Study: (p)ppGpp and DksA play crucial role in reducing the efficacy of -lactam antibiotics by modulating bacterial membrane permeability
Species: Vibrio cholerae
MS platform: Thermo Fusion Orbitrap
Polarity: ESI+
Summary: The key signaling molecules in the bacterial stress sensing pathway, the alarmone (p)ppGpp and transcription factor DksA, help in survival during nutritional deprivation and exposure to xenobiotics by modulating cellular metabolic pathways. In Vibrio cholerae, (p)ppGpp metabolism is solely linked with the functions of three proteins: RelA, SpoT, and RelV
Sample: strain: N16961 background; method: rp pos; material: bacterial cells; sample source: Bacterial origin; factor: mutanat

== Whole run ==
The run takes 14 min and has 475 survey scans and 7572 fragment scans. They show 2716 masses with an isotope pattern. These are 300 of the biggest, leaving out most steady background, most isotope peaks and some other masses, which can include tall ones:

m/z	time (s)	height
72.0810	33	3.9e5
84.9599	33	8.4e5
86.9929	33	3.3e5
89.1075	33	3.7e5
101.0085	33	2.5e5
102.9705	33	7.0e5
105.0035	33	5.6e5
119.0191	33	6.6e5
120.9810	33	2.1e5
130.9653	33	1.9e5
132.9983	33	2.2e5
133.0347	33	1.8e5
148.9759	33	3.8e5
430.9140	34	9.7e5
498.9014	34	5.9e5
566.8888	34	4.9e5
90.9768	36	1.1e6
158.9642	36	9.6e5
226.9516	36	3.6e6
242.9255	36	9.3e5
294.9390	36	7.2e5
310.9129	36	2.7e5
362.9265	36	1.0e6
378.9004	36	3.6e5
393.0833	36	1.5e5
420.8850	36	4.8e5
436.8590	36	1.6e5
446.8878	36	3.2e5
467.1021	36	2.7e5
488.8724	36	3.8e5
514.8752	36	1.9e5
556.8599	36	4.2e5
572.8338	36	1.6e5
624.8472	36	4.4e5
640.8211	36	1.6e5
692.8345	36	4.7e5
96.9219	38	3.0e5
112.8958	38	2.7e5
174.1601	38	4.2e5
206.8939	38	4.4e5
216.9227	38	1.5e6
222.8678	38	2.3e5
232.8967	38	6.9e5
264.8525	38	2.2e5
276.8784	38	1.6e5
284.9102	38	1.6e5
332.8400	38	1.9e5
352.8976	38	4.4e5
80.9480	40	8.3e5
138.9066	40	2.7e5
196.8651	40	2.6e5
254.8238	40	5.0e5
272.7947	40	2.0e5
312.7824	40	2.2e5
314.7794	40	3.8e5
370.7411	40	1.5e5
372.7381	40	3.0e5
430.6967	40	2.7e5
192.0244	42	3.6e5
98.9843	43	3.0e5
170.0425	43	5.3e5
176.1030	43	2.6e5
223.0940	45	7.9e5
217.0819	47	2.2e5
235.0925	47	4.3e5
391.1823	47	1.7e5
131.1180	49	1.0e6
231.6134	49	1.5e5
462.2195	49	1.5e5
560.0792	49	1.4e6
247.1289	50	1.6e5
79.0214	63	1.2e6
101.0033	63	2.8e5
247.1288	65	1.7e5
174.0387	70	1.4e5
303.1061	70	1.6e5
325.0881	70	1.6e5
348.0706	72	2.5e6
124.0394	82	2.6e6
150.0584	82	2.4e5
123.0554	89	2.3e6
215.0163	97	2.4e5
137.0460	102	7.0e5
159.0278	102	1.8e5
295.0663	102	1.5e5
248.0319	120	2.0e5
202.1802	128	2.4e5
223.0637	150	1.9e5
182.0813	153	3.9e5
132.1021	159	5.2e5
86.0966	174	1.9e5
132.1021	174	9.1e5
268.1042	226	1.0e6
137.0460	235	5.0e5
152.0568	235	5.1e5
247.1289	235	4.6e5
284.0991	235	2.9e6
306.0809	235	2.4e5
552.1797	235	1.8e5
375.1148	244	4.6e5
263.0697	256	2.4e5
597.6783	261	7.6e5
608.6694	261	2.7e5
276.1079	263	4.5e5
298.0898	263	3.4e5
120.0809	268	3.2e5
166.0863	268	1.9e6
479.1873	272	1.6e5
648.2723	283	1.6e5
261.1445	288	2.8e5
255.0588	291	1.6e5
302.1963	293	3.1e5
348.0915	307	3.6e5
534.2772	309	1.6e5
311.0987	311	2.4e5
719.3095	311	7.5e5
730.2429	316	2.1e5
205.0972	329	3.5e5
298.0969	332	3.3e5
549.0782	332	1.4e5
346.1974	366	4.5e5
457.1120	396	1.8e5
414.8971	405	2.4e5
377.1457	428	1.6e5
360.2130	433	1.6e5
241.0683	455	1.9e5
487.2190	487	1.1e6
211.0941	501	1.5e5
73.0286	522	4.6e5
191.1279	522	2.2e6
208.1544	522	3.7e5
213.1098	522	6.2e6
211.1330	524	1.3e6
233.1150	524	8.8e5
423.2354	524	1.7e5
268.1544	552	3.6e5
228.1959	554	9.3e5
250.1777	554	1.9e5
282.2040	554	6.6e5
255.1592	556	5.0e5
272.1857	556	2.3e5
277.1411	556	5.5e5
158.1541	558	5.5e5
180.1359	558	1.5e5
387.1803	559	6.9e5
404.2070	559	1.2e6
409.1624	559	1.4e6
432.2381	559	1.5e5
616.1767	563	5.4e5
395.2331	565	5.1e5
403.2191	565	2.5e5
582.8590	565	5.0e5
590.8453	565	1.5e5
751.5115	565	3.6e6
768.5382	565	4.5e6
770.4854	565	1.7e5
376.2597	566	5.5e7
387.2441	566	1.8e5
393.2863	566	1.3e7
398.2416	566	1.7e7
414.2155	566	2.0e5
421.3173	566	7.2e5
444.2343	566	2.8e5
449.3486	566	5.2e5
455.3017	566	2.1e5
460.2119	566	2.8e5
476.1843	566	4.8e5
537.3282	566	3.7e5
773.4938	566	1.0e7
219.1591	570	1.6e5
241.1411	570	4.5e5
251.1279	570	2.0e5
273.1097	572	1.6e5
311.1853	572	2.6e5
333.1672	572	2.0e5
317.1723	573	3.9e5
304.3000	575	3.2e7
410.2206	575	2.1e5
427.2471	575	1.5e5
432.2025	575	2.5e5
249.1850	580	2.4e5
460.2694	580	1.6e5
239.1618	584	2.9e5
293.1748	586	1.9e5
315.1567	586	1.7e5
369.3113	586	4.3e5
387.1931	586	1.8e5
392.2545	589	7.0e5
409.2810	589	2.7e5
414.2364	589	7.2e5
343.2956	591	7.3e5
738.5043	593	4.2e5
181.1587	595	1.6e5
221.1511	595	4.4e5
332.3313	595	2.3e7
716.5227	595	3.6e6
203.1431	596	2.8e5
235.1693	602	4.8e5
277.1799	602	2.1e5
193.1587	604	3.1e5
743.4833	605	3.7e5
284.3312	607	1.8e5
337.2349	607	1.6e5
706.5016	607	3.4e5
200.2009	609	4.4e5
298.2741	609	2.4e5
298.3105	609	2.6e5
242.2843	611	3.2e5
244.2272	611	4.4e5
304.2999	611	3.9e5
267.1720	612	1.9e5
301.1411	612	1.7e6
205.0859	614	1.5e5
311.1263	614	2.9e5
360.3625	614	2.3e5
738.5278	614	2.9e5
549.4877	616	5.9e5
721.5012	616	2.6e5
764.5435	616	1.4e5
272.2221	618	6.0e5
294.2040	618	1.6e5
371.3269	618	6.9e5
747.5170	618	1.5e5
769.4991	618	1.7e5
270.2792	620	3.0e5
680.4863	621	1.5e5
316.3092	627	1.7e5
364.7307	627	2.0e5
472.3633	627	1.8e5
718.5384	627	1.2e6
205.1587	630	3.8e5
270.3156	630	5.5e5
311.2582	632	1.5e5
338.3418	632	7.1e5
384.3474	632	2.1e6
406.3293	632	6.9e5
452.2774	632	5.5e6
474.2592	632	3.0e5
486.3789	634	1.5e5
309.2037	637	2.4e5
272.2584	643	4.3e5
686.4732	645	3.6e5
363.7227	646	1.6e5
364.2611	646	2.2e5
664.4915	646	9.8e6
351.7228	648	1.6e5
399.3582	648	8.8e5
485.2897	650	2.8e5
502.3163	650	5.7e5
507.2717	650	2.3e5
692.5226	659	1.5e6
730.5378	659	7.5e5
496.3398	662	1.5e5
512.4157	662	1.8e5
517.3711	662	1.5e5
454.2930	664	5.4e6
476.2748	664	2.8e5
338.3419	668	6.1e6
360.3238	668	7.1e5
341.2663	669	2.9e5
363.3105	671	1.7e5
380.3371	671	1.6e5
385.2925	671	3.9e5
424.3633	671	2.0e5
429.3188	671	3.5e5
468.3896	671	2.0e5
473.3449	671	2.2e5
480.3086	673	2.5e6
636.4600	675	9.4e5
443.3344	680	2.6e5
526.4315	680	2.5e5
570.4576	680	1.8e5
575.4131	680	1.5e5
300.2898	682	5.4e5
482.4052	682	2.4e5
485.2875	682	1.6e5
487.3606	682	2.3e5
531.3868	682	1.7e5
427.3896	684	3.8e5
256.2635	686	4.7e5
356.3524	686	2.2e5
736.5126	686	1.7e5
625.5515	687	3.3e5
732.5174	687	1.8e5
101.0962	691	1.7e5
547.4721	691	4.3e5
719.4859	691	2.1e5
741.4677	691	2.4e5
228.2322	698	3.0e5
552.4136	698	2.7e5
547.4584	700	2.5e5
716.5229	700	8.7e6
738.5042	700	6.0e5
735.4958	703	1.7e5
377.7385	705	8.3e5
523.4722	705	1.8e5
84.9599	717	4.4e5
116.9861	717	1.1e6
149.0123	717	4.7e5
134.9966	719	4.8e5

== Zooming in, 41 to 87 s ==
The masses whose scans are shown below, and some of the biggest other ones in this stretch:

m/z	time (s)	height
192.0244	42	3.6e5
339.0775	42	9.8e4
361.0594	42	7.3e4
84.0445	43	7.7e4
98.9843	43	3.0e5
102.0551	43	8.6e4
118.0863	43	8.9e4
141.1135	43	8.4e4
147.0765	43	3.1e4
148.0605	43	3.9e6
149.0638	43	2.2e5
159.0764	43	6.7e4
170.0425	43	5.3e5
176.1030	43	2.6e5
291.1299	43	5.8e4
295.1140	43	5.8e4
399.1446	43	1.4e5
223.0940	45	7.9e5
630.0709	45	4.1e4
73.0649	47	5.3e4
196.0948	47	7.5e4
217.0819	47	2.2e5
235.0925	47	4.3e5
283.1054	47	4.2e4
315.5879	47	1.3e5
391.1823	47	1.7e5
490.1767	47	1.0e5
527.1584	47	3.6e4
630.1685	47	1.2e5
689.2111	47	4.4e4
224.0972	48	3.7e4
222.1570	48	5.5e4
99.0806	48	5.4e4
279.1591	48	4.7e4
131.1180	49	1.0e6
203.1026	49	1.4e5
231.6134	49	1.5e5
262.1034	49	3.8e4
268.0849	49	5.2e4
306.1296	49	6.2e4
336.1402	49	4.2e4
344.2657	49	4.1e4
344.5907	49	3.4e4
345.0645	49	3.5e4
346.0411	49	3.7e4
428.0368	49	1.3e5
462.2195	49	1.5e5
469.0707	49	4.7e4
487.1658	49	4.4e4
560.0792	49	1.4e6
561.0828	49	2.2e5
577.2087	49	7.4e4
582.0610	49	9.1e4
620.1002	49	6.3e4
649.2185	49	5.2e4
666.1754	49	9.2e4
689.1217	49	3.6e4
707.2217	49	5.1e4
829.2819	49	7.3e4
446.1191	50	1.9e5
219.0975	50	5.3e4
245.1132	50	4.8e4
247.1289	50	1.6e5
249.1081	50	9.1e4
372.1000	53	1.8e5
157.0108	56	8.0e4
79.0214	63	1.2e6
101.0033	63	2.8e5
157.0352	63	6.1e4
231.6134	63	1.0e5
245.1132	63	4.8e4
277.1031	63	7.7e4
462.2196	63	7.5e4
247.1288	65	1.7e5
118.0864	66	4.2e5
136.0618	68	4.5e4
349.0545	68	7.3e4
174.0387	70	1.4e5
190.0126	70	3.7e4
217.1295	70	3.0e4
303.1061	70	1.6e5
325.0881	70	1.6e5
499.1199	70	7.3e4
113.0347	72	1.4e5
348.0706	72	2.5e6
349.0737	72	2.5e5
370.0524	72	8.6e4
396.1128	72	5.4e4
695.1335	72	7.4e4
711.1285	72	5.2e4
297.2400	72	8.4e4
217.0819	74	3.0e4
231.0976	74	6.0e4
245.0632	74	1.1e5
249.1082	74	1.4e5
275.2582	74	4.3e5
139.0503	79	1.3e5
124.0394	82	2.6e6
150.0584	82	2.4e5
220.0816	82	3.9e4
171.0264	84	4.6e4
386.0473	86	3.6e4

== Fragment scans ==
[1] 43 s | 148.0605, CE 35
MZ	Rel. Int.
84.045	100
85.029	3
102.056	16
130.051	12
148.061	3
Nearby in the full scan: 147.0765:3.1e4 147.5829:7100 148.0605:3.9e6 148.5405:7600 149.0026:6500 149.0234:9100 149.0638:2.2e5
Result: C5H9NO4, seen as [M+H]+; assigned to glutamic acid, NC(CCC(=O)O)C(=O)O. Likely class: Carboxylic acids and derivatives.
Candidates for C5H9NO4 [M+H]+, with the chance of each:
  glutamic acid, NC(CCC(=O)O)C(=O)O 0.94
  none of these 0.06
Fragment ions:
  148.061: C5H10NO4+ (precursor)
  130.051: C5H8NO3+
  102.056: C4H8NO2+
  84.045: C4H6NO+

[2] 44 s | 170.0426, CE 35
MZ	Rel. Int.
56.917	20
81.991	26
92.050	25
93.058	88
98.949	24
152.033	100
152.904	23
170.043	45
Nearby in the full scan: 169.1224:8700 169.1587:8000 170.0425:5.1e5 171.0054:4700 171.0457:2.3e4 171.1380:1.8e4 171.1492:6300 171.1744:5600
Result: Comes out with scan 1, and together they fit one molecule, C5H9NO4, as [M+H]+ there and [M+Na]+ here. [M+Na]+ of C5H9NO4, probably glutamic acid, NC(CCC(=O)O)C(=O)O.

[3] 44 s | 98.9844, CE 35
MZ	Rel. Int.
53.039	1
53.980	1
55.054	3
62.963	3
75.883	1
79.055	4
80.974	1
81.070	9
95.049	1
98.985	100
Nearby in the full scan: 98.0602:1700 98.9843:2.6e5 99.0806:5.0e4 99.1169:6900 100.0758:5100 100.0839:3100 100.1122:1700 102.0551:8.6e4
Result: Tentative composition H4O4P+. May be an in-source fragment.

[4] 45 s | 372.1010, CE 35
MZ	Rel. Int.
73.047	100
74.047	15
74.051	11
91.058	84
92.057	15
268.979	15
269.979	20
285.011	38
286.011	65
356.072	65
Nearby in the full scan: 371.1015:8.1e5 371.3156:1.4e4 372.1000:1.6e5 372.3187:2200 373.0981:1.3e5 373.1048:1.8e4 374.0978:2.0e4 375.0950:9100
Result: Reads as metal adduct ion. A better scan would help confirm this.

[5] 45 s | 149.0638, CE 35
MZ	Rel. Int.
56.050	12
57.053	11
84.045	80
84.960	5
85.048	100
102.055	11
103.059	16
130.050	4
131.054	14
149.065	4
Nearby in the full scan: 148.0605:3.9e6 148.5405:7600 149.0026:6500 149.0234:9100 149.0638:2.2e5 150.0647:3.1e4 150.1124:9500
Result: Composition C5H10NO4+; not identified further. The selected precursor is its M+1 isotope peak.

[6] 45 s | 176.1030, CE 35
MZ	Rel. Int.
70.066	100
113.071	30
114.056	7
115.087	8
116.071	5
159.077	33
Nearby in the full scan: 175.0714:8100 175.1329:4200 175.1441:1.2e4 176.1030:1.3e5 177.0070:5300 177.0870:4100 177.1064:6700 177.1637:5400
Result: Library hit: Citrulline; C6H13N3O3; [M+H]+; NC(=O)NCCCC(N)C(=O)O. Belongs to Organic acids and derivatives / Carboxylic acids and derivatives.
Fragment ions:
  159.077: C6H11N2O3+
  116.071: C5H10NO2+
  115.087: C5H11N2O+
  114.056: C5H8NO2+
  113.071: C5H9N2O+
  70.066: C4H8N+

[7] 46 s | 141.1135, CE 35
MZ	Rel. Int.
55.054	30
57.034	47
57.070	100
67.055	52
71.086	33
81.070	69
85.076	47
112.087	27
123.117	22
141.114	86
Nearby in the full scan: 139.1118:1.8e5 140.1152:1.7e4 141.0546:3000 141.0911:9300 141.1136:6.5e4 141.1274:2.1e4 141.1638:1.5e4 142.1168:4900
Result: Likely formula C6H12N4 ([M+H]+, ion C6H13N4+).
Candidates for C6H12N4 [M+H]+, with the chance of each:
  Methenamine, C1N2CN3CN1CN(C2)C3 0.37
  C=NCN(CN=C)CN=C 0.04
  none of these 0.59
Fragment ions:
  141.114: C6H13N4+ (precursor)
  112.087: C5H10N3+
  85.076: C4H9N2+
  57.070: C4H9+
  55.054: C4H7+

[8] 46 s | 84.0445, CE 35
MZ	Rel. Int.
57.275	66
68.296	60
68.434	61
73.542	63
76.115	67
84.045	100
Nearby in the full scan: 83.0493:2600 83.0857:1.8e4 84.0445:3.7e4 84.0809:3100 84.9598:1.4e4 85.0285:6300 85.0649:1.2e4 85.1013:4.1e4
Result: Elutes with scan 1, which has this ion among its fragments, so it may be a piece broken off in the ion source. From this scan alone: Composition C4H6NO+; not identified further. This ion alone may not settle the call. Some main peaks are unassigned, so the spectrum may be mixed.

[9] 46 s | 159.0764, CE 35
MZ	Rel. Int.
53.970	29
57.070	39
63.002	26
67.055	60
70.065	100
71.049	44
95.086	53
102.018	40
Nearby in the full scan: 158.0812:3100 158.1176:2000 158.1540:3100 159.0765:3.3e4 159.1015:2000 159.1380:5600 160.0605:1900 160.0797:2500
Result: Elutes with scan 6, and the two masses fit one molecule, C6H13N3O3, as [M+H]+ there and [M+H-NH3]+ here. That would make the ion C6H11N2O3+.
Fragment ions:
  102.018: C3H4NO3+
  71.049: C4H7O+
  70.065: C4H8N+
  67.055: C5H7+
  57.070: C4H9+

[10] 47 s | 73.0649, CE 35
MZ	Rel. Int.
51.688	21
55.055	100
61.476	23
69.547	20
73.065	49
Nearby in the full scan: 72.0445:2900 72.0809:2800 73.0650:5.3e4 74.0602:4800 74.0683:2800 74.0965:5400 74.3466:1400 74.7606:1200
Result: Likely formula C4H8O ([M+H]+, ion C4H9O+). Likely class: Organooxygen compounds. A better scan would help confirm this.
Candidates for C4H8O [M+H]+, with the chance of each:
  Butanone, CCC(C)=O 0.42
  2-methylpropanal, CC(C)C=O 0.10
  none of these 0.48
Fragment ions:
  73.065: C4H9O+ (precursor)
  55.055: C4H7+

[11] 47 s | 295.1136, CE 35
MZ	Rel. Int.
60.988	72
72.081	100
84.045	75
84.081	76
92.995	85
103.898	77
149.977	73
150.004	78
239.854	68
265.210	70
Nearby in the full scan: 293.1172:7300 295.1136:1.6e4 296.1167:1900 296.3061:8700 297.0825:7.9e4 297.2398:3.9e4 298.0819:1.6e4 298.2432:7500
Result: Elutes with scan 1, and the two masses fit one molecule, C5H9NO4, as [M+H]+ there and [2M+H]+ here. So this ion is probably C10H19N2O8+.

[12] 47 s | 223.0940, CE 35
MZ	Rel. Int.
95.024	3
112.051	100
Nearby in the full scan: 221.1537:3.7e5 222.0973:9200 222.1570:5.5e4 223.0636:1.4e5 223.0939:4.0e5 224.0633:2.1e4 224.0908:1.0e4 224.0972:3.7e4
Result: Tentative composition C8H11N6O2+.
Fragment ions:
  112.051: C4H6N3O+

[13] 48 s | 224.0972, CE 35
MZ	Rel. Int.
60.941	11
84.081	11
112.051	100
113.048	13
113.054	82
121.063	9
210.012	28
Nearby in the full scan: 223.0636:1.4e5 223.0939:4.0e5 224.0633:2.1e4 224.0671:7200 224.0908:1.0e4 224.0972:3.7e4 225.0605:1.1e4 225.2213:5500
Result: Composition C8H11N6O2+; not identified further. The selected precursor is its M+1 isotope peak. The spectrum may be mixed.

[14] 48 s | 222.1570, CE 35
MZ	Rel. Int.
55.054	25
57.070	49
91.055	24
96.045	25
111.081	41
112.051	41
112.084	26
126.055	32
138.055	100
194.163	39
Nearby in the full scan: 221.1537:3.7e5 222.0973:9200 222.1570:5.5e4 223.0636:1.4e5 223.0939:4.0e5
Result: Composition C14H21O2+; not identified further. The selected precursor is its M+1 isotope peak.

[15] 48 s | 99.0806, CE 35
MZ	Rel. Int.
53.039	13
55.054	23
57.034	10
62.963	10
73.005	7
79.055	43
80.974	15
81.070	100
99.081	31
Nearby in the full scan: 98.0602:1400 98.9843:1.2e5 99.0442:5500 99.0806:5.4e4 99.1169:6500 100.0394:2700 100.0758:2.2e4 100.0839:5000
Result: Likely formula C6H10O ([M+H]+, ion C6H11O+). The spectrum may be mixed.
Candidates for C6H10O [M+H]+, with the chance of each:
  Cyclohexanone, O=C1CCCCC1 0.21
  3-methylcyclopentanone, CC1CCC(=O)C1 0.08
  4-hexen-3-one, CC=CC(=O)CC 0.07
  none of these 0.64
Fragment ions:
  99.081: C6H11O+ (precursor)
  81.070: C6H9+
  57.034: C3H5O+
  55.054: C4H7+
  53.039: C4H5+

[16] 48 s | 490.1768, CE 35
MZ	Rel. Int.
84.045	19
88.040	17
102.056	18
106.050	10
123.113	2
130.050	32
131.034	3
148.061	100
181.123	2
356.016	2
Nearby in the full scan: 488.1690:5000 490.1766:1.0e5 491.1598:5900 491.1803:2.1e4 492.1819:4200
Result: Likely magnesium adduct ion: MgC17H30N4O11+.

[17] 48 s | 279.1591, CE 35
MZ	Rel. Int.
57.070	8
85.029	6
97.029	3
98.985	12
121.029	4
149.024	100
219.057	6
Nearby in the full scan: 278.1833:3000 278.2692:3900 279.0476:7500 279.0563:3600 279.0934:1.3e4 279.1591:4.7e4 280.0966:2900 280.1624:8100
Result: Likely formula C16H22O4 ([M+H]+, ion C16H23O4+). Likely class: Benzene and substituted derivatives.
Fragment ions:
  149.024: C8H5O3+
  85.029: C4H5O2+
  57.070: C4H9+

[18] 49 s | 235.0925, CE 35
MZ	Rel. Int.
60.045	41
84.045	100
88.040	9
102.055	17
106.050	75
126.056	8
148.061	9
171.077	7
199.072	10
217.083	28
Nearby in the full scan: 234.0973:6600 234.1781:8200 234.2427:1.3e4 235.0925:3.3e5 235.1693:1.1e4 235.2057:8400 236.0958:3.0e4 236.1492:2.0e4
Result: [M+H]+ of C8H14N2O6; a weak lead is H-glu-ser-oh, NC(CCC(=O)O)C(=O)NC(CO)C(=O)O or something close to it. Likely class: Carboxylic acids and derivatives.
Fragment ions:
  217.083: C8H13N2O5+
  199.072: C8H11N2O4+
  171.077: C7H11N2O3+
  148.061: C5H10NO4+
  126.056: C6H8NO2+
  106.050: C3H8NO3+
  102.055: C4H8NO2+
  88.040: C3H6NO2+
  84.045: C4H6NO+
  60.045: C2H6NO+

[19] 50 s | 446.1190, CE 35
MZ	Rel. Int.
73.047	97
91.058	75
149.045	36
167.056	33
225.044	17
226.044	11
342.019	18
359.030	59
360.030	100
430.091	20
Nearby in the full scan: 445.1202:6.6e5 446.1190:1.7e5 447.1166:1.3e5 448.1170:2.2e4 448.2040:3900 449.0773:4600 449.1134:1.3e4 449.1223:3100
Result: Reads as siloxane background ion.

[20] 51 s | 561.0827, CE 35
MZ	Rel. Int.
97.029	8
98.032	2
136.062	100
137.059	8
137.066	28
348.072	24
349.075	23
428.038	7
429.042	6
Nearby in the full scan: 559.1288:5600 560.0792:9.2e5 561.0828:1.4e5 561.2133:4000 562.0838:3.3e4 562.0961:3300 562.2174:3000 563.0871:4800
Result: [M+H]+ of C15H23N5O14P2: Adenosine 5'-diphosphoribose, Nc1ncnc2c1ncn2C1OC(COP(=O)(O)OP(=O)(O)OCC(O)C(O)C(O)C=O)C(O)C1O, or an isomer much like it. Likely class: Purine nucleotides. The selected precursor is its M+1 isotope peak.

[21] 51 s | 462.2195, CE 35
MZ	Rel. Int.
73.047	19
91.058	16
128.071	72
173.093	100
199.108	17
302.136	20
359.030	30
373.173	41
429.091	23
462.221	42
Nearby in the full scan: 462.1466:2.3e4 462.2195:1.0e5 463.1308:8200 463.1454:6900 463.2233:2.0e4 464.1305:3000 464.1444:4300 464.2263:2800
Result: [M+H]+ of C18H31N5O9; a weak lead is Ala-gamma-Glu-meso-Dap-Ala, CC(N)C(=O)NC(CCC(=O)NC(CCCC(N)C(=O)O)C(=O)NC(C)C(=O)O)C(=O)O or something close to it. Likely class: Carboxylic acids and derivatives.
Fragment ions:
  462.221: C18H32N5O9+ (precursor)
  373.173: C15H25N4O7+
  302.136: C12H20N3O6+
  199.108: C9H15N2O3+
  173.093: C7H13N2O3+
  128.071: C6H10NO2+

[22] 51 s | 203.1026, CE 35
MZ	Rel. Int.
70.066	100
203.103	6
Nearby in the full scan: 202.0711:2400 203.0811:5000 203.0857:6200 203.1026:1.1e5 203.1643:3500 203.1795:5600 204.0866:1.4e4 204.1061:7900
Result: Tentative composition C8H15N2O4+. Likely class: Carboxylic acids and derivatives.
Fragment ions:
  203.103: C8H15N2O4+ (precursor)
  70.066: C4H8N+

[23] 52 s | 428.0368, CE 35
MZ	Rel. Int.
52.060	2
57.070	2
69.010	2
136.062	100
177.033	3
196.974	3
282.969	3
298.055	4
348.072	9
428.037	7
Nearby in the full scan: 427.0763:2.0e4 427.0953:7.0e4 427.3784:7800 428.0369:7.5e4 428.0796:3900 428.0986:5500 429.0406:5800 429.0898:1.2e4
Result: Tentatively Adenosine 5'-diphosphate, Nc1ncnc2c1ncn2C1OC(COP(=O)(O)OP(=O)(O)O)C(O)C1O (C10H15N5O10P2, [M+H]+). Likely class: Purine nucleotides.
Candidates for C10H15N5O10P2 [M+H]+, with the chance of each:
  Adenosine 5'-diphosphate, Nc1ncnc2c1ncn2C1OC(COP(=O)(O)OP(=O)(O)O)C(O)C1O 0.69
  Adenosine 3',5'-diphosphate, Nc1ncnc2c1ncn2C1OC(COP(=O)(O)O)C(OP(=O)(O)O)C1O 0.05
  none of these 0.26
Fragment ions:
  428.037: C10H16N5O10P2+ (precursor)
  348.072: C10H15N5O7P+
  136.062: C5H6N5+

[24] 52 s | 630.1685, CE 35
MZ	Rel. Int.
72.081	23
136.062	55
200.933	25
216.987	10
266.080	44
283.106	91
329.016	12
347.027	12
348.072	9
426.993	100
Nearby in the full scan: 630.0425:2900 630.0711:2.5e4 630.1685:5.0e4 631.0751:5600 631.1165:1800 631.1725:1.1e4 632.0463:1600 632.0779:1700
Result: Likely formula C19H33N7O13P2 ([M+H]+, ion C19H34N7O13P2+). Likely class: Purine nucleotides. A better scan would help confirm this.
Candidates for C19H33N7O13P2 [M+H]+, with the chance of each:
  NCCCCNC1OC(COP(=O)(O)OP(=O)(O)OCC2OC(n3cnc4c(N)ncnc43)C(O)C2O)C(O)C1O (in silico) 0.11
  none of these 0.89
Fragment ions:
  426.993: C9H11N5O11P2+•
  136.062: C5H6N5+
  72.081: C4H10N+

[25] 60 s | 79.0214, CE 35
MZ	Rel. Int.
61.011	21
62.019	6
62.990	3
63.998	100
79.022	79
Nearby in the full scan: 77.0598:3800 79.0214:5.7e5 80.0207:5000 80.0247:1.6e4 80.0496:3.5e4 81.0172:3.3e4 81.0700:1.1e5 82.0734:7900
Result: C2H6OS, seen as [M+H]+; assigned to Dimethyl sulfoxide, C[S+](C)[O-].
Candidates for C2H6OS [M+H]+, with the chance of each:
  Dimethyl sulfoxide, C[S+](C)[O-] 0.90
  none of these 0.10
Fragment ions:
  79.022: C2H7OS+ (precursor)
  61.011: C2H5S+

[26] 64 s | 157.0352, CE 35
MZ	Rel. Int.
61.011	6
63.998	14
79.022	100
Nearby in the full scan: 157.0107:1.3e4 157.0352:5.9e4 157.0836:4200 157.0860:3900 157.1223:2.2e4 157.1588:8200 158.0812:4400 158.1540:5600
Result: Elutes with scan 25, and the two masses fit one molecule, C2H6OS, as [M+H]+ there and [2M+H]+ here. That would make the ion C4H13O2S2+.
Fragment ions:
  79.022: C2H7OS+
  61.011: C2H5S+

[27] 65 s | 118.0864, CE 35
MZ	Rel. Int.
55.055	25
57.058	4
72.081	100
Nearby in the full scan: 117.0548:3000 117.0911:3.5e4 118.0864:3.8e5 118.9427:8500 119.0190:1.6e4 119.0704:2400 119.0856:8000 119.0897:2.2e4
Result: Composition C5H12NO2+; not identified further. Likely class: Carboxylic acids and derivatives.
Fragment ions:
  72.081: C4H10N+
  55.055: C4H7+

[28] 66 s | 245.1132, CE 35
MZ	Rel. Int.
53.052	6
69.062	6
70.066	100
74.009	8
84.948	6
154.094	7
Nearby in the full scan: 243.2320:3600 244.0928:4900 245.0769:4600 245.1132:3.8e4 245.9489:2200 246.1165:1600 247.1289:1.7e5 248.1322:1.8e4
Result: [M+H]+ of C10H16N2O5; a weak lead is Prolylglutamic acid, O=C(O)CCC(NC(=O)C1CCCN1)C(=O)O or something close to it. Likely class: Carboxylic acids and derivatives. A better scan would help confirm this.
Fragment ions:
  70.066: C4H8N+

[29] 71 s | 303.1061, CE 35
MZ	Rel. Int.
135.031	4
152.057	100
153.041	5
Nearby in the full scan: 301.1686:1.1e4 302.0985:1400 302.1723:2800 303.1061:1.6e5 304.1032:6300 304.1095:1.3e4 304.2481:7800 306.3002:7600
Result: Composition C10H11N10O2+; not identified further. Likely class: Imidazopyrimidines.
Fragment ions:
  153.041: C5H5N4O2+
  152.057: C5H6N5O+
  135.031: C5H3N4O+

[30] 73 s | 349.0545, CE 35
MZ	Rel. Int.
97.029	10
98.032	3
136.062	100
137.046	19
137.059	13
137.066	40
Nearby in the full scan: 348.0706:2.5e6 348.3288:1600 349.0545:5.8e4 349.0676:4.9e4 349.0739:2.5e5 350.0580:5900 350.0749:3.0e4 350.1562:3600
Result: By mass alone: 137.046 C5H5N4O+, 136.062 C5H6N5+, 97.029 C5H5O2+. The spectrum may be mixed.

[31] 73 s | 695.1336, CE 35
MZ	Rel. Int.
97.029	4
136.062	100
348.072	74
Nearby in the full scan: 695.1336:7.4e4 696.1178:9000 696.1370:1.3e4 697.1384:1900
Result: Composition C20H29N10O14P2+; not identified further. Likely class: Purine nucleotides.
Fragment ions:
  136.062: C5H6N5+

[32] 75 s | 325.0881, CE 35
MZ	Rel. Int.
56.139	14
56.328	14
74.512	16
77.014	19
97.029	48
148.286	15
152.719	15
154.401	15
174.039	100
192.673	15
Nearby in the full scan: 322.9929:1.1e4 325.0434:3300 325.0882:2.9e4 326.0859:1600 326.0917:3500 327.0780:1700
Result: [2M+Na]+ of C5H5N5O, probably guanine, Nc1nc(O)c2[nH]cnc2n1. Likely class: Imidazopyrimidines. This ion alone may not settle the call.
Fragment ions:
  174.039: C5H5N5NaO+
  77.014: C4HN2+

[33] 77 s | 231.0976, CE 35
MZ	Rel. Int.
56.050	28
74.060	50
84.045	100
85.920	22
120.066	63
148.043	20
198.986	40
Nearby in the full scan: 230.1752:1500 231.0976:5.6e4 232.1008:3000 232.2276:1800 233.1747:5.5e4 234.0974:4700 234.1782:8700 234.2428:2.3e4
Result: Composition C9H15N2O5+; not identified further. Likely class: Carboxylic acids and derivatives.
Candidates, with the chance of each:
  CC(O)C(NC(=O)C1CCC(=O)N1)C(=O)O as [M+H]+ 0.21
  Glu-Thr, CC(O)C(NC(=O)C(N)CCC(=O)O)C(=O)O as [M+H-H2O]+ 0.04
  none of these 0.75
Fragment ions:
  120.066: C4H10NO3+
  84.045: C4H6NO+
  74.060: C3H8NO+
  56.050: C3H6N+

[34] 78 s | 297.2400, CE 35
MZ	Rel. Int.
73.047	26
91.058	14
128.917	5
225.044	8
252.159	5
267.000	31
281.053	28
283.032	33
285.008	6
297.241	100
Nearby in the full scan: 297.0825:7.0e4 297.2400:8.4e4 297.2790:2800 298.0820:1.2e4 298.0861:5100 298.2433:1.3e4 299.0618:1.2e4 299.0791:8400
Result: Composition C16H34NaO3+; not identified further. This ion alone may not settle the call. Some main peaks are unassigned, so the spectrum may be mixed.

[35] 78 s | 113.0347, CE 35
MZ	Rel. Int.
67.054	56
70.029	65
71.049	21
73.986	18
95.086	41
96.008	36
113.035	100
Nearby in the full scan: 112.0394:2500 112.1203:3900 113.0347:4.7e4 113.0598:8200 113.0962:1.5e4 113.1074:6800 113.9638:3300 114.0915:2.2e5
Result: Composition C4H5N2O2+; not identified further. A better scan would help confirm this.

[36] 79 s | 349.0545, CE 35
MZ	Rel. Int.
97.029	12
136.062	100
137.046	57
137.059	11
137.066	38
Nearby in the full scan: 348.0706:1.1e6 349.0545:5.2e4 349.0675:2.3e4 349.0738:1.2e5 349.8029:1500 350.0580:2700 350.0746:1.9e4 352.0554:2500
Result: Composition C10H14N4O8P+; not identified further. A better scan would help confirm this. The spectrum may be mixed.

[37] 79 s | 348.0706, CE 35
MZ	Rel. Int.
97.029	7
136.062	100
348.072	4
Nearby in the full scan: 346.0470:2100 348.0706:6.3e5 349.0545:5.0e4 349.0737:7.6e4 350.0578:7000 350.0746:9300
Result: [M+H]+ of C10H14N5O7P; a weak lead is adenosine 5'-monophosphate, Nc1ncnc2c1ncn2C1OC(COP(=O)(O)O)C(O)C1O or something close to it.
Candidates, with the chance of each:
  adenosine 5'-monophosphate, Nc1ncnc2c1ncn2C1OC(COP(=O)(O)O)C(O)C1O as [M+H]+ 0.41
  2'-Adenylic acid, Nc1ncnc2c1ncn2C1OC(CO)C(O)C1OP(=O)(O)O as [M+H]+ 0.11
  3'-AMP, Nc1ncnc2c1ncn2C1OC(CO)C(OP(=O)(O)O)C1O as [M+H]+ 0.05
  Nc1ncnc2c1ncn2C1OC(CO)C(O[P+](O)(O)O)C1O as [M]+ 0.04
  Alpha-adenosine monophosphate, Nc1ncnc2ncn(C3OC(COP(=O)(O)O)C(O)C3O)c12 as [M+H]+ 0.03
  none of these 0.36
Fragment ions:
  348.072: C10H15N5O7P+ (precursor)
  136.062: C5H6N5+
  97.029: C5H5O2+

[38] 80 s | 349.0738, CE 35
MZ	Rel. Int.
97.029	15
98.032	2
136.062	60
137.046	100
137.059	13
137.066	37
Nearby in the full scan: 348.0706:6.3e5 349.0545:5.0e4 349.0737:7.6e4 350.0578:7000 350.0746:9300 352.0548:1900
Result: [M+H]+ of C10H14N5O7P; a weak lead is adenosine 5'-monophosphate, Nc1ncnc2c1ncn2C1OC(COP(=O)(O)O)C(O)C1O or something close to it. The selected precursor is its M+1 isotope peak.

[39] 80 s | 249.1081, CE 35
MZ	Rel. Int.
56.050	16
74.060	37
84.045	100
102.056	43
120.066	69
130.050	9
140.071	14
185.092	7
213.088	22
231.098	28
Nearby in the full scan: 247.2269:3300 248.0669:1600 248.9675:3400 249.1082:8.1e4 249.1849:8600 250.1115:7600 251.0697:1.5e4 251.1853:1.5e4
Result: [M+H]+ of C9H16N2O6, probably gamma-glutamylthreonine, CC(O)C(NC(=O)CCC(N)C(=O)O)C(=O)O. Likely class: Carboxylic acids and derivatives.
Candidates for C9H16N2O6 [M+H]+, with the chance of each:
  gamma-glutamylthreonine, CC(O)C(NC(=O)CCC(N)C(=O)O)C(=O)O 0.76
  none of these 0.24
Fragment ions:
  231.098: C9H15N2O5+
  213.088: C9H13N2O4+
  185.092: C8H13N2O3+
  140.071: C7H10NO2+
  130.050: C5H8NO3+
  120.066: C4H10NO3+
  102.056: C4H8NO2+
  84.045: C4H6NO+
  74.060: C3H8NO+
  56.050: C3H6N+

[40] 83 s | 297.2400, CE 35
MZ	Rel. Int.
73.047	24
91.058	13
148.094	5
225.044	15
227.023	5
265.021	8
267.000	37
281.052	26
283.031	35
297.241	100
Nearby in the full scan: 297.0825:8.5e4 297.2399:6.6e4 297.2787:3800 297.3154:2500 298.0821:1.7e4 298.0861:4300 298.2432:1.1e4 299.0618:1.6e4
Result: Composition C16H34NaO3+; not identified further. This ion alone may not settle the call. Some main peaks are unassigned, so the spectrum may be mixed. The spectrum may be mixed.

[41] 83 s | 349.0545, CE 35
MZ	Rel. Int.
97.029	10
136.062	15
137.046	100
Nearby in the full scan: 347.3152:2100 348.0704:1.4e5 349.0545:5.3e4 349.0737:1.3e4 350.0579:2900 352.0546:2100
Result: Tentatively Inosine-5'-monophosphate, O=c1nc[nH]c2c1ncn2C1OC(COP(=O)(O)O)C(O)C1O (C10H13N4O8P, [M+H]+). Likely class: Purine nucleotides.
Candidates for C10H13N4O8P [M+H]+, with the chance of each:
  Inosine-5'-monophosphate, O=c1nc[nH]c2c1ncn2C1OC(COP(=O)(O)O)C(O)C1O 0.68
  none of these 0.32
Fragment ions:
  137.046: C5H5N4O+
  97.029: C5H5O2+

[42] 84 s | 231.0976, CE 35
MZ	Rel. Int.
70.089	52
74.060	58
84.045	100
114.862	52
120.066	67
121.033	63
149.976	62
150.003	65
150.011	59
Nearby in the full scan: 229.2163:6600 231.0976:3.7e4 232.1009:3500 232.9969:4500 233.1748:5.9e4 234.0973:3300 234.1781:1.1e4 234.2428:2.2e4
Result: Appears at about the same time as scan 39, and together they fit one molecule, C9H16N2O6, as [M+H]+ there and [M+H-H2O]+ here. So this ion is probably C9H15N2O5+.

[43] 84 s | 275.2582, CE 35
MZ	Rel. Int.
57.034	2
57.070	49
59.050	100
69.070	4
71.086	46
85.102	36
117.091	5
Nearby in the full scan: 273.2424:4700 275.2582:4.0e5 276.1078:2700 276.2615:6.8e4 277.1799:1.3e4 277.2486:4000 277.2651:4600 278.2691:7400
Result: Likely formula C16H34O3 ([M+H]+, ion C16H35O3+).
Candidates for C16H34O3 [M+H]+, with the chance of each:
  1-(1-decoxypropan-2-yloxy)propan-2-ol, CCCCCCCCCCOCC(C)OCC(C)O 0.11
  CC(C)CCCC(C)CCOCC(C)OCC(C)O (in silico) 0.08
  none of these 0.81
Fragment ions:
  117.091: C6H13O2+
  85.102: C6H13+
  71.086: C5H11+
  59.050: C3H7O+
  57.070: C4H9+

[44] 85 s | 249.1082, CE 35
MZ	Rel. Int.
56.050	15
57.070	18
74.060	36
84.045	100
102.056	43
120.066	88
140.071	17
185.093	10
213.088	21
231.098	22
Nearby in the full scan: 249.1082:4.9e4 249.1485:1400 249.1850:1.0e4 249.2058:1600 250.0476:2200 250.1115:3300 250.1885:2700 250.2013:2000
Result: [M+H]+ of C9H16N2O6. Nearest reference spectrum Glu-Thr, CC(O)C(NC(=O)C(N)CCC(=O)O)C(=O)O; the fit is partial, so an isomer is as likely. (Carboxylic acids and derivatives).
Fragment ions:
  231.098: C9H15N2O5+
  213.088: C9H13N2O4+
  185.093: C8H13N2O3+
  140.071: C7H10NO2+
  120.066: C4H10NO3+
  102.056: C4H8NO2+
  84.045: C4H6NO+
  74.060: C3H8NO+
  56.050: C3H6N+

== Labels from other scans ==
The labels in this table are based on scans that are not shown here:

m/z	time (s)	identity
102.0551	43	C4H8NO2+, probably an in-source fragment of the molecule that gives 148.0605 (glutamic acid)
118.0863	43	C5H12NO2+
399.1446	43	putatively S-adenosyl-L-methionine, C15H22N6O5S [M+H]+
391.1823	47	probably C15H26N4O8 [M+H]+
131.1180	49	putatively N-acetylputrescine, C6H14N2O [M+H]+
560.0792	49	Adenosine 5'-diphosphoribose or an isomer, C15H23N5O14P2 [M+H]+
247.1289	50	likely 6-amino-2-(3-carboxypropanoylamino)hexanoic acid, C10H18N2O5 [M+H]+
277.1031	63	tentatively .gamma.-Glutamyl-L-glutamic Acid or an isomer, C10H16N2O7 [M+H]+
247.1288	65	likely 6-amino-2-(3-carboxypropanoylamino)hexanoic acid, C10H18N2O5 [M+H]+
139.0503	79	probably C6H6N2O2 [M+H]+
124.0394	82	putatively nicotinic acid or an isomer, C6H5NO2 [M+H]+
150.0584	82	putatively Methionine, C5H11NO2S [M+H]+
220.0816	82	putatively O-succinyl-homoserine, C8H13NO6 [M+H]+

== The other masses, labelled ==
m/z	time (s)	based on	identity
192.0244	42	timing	probably [M+2Na-H]+ of the molecule that gives 148.0605 (glutamic acid)
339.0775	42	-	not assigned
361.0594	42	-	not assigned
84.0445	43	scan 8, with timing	C4H6NO+, probably an in-source fragment of the molecule that gives 148.0605 (glutamic acid)
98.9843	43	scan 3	tentatively H4O4P+
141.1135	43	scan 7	probably C6H12N4 [M+H]+
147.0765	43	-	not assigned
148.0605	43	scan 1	glutamic acid, C5H9NO4 [M+H]+
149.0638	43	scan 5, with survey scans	probably an isotope peak of 148.0605
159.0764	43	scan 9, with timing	probably [M+H-NH3]+ of the molecule that gives 176.1030 (putatively Citrulline)
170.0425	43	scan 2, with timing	probably [M+Na]+ of the molecule that gives 148.0605 (glutamic acid)
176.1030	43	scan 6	putatively Citrulline, C6H13N3O3 [M+H]+
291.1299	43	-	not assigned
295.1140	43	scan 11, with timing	probably [2M+H]+ of the molecule that gives 148.0605 (glutamic acid)
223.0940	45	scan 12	tentatively C8H11N6O2+
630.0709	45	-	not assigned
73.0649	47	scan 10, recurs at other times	probably C4H8O [M+H]+ (perhaps background, or a peak's tail)
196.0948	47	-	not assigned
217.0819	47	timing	probably [M+H-H2O]+ of the molecule that gives 235.0925 (tentatively H-glu-ser-oh or an isomer)
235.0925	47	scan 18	tentatively H-glu-ser-oh or an isomer, C8H14N2O6 [M+H]+
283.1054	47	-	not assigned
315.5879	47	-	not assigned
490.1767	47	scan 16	probably a magnesium adduct ion
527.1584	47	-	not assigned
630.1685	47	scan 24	probably C19H33N7O13P2 [M+H]+
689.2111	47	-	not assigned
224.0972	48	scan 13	perhaps an isotope peak of C8H11N6O2+
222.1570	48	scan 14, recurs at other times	perhaps an isotope peak of C14H21O2+ (perhaps background, or a peak's tail)
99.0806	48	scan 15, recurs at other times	probably C6H10O [M+H]+ (the spectrum may be mixed) (perhaps background, or a peak's tail)
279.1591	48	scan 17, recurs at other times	probably C16H22O4 [M+H]+ (perhaps background, or a peak's tail)
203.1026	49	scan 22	tentatively C8H15N2O4+
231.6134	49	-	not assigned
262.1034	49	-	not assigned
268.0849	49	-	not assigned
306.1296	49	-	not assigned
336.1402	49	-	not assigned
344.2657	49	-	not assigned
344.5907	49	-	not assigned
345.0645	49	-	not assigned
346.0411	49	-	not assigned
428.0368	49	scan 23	tentatively Adenosine 5'-diphosphate, C10H15N5O10P2 [M+H]+
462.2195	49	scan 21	tentatively Ala-gamma-Glu-meso-Dap-Ala or an isomer, C18H31N5O9 [M+H]+
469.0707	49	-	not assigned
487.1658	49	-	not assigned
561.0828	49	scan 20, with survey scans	probably an isotope peak of 560.0792
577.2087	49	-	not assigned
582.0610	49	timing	probably [M+Na]+ of the molecule that gives 560.0792 (Adenosine 5'-diphosphoribose or an isomer)
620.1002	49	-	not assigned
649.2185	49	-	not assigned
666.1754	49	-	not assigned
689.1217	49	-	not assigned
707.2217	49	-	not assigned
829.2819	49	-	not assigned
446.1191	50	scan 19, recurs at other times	probably a siloxane background ion (perhaps background, or a peak's tail)
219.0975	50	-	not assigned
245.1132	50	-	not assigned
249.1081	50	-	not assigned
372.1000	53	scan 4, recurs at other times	probably a metal adduct ion (perhaps background, or a peak's tail)
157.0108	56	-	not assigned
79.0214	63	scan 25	Dimethyl sulfoxide, C2H6OS [M+H]+, usually a lab contaminant
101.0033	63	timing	probably [M+Na]+ of the molecule that gives 79.0214 (Dimethyl sulfoxide), usually a lab contaminant
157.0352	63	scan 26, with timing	probably [2M+H]+ of the molecule that gives 79.0214 (Dimethyl sulfoxide), usually a lab contaminant
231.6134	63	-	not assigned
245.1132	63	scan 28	tentatively Prolylglutamic acid or an isomer, C10H16N2O5 [M+H]+
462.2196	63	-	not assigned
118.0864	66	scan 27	C5H12NO2+
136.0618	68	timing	probably an in-source fragment of the molecule that gives 348.0706 (tentatively adenosine 5'-monophosphate or an isomer)
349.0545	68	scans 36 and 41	tentatively Inosine-5'-monophosphate, C10H13N4O8P [M+H]+
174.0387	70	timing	probably [M+Na]+ of the molecule that gives 325.0881 (likely guanine)
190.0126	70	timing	probably [M+K]+ of the molecule that gives 325.0881 (likely guanine)
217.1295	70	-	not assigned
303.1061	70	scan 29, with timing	probably [2M+H]+ of the molecule that gives 325.0881 (likely guanine)
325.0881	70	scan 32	likely guanine, C5H5N5O [2M+Na]+
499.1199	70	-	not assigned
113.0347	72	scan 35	probably C4H5N2O2+
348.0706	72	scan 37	tentatively adenosine 5'-monophosphate or an isomer, C10H14N5O7P [M+H]+
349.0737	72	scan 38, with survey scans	probably an isotope peak of 348.0706
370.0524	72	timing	probably [M+Na]+ of the molecule that gives 348.0706 (tentatively adenosine 5'-monophosphate or an isomer)
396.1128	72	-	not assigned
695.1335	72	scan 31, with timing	probably [2M+H]+ of the molecule that gives 348.0706 (tentatively adenosine 5'-monophosphate or an isomer)
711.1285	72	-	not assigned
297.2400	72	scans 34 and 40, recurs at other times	probably C16H34NaO3+ (the spectrum may be mixed) (perhaps background, or a peak's tail)
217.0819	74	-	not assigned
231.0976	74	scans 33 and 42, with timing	probably [M+H-H2O]+ of the molecule that gives 249.1082 (likely gamma-glutamylthreonine)
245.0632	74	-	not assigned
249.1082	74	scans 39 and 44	likely gamma-glutamylthreonine, C9H16N2O6 [M+H]+
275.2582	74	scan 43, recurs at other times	probably C16H34O3 [M+H]+ (perhaps background, or a peak's tail)
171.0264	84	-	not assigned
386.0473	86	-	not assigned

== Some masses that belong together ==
- At 43 s, 6 masses probably come from one molecule, glutamic acid (C5H9NO4): 148.0605 [M+H]+, 170.0425 [M+Na]+, 192.0244 [M+2Na-H]+, 295.1140 [2M+H]+, 84.0445 fragment and 102.0551 fragment.
- At 43 s, 2 masses probably come from one molecule, putatively Citrulline (C6H13N3O3): 176.1030 [M+H]+ and 159.0764 [M+H-NH3]+.
- At 47 s, 2 masses probably come from one molecule, tentatively H-glu-ser-oh or an isomer (C8H14N2O6): 235.0925 [M+H]+ and 217.0819 [M+H-H2O]+.
- At 49 s, 2 masses probably come from one molecule, Adenosine 5'-diphosphoribose or an isomer (C15H23N5O14P2): 560.0792 [M+H]+ and 582.0610 [M+Na]+.
- At 63 s, 3 masses probably come from one molecule, Dimethyl sulfoxide (C2H6OS), usually a lab contaminant: 79.0214 [M+H]+, 101.0033 [M+Na]+ and 157.0352 [2M+H]+.
- At 70 s, 4 masses probably come from one molecule, likely guanine (C5H5N5O): 325.0881 [2M+Na]+, 174.0387 [M+Na]+, 190.0126 [M+K]+ and 303.1061 [2M+H]+.
- At 72 s, 4 masses probably come from one molecule, tentatively adenosine 5'-monophosphate or an isomer (C10H14N5O7P): 348.0706 [M+H]+, 370.0524 [M+Na]+, 695.1335 [2M+H]+ and 136.0618 fragment.
- At 74 s, 2 masses probably come from one molecule, likely gamma-glutamylthreonine (C9H16N2O6): 249.1082 [M+H]+ and 231.0976 [M+H-H2O]+.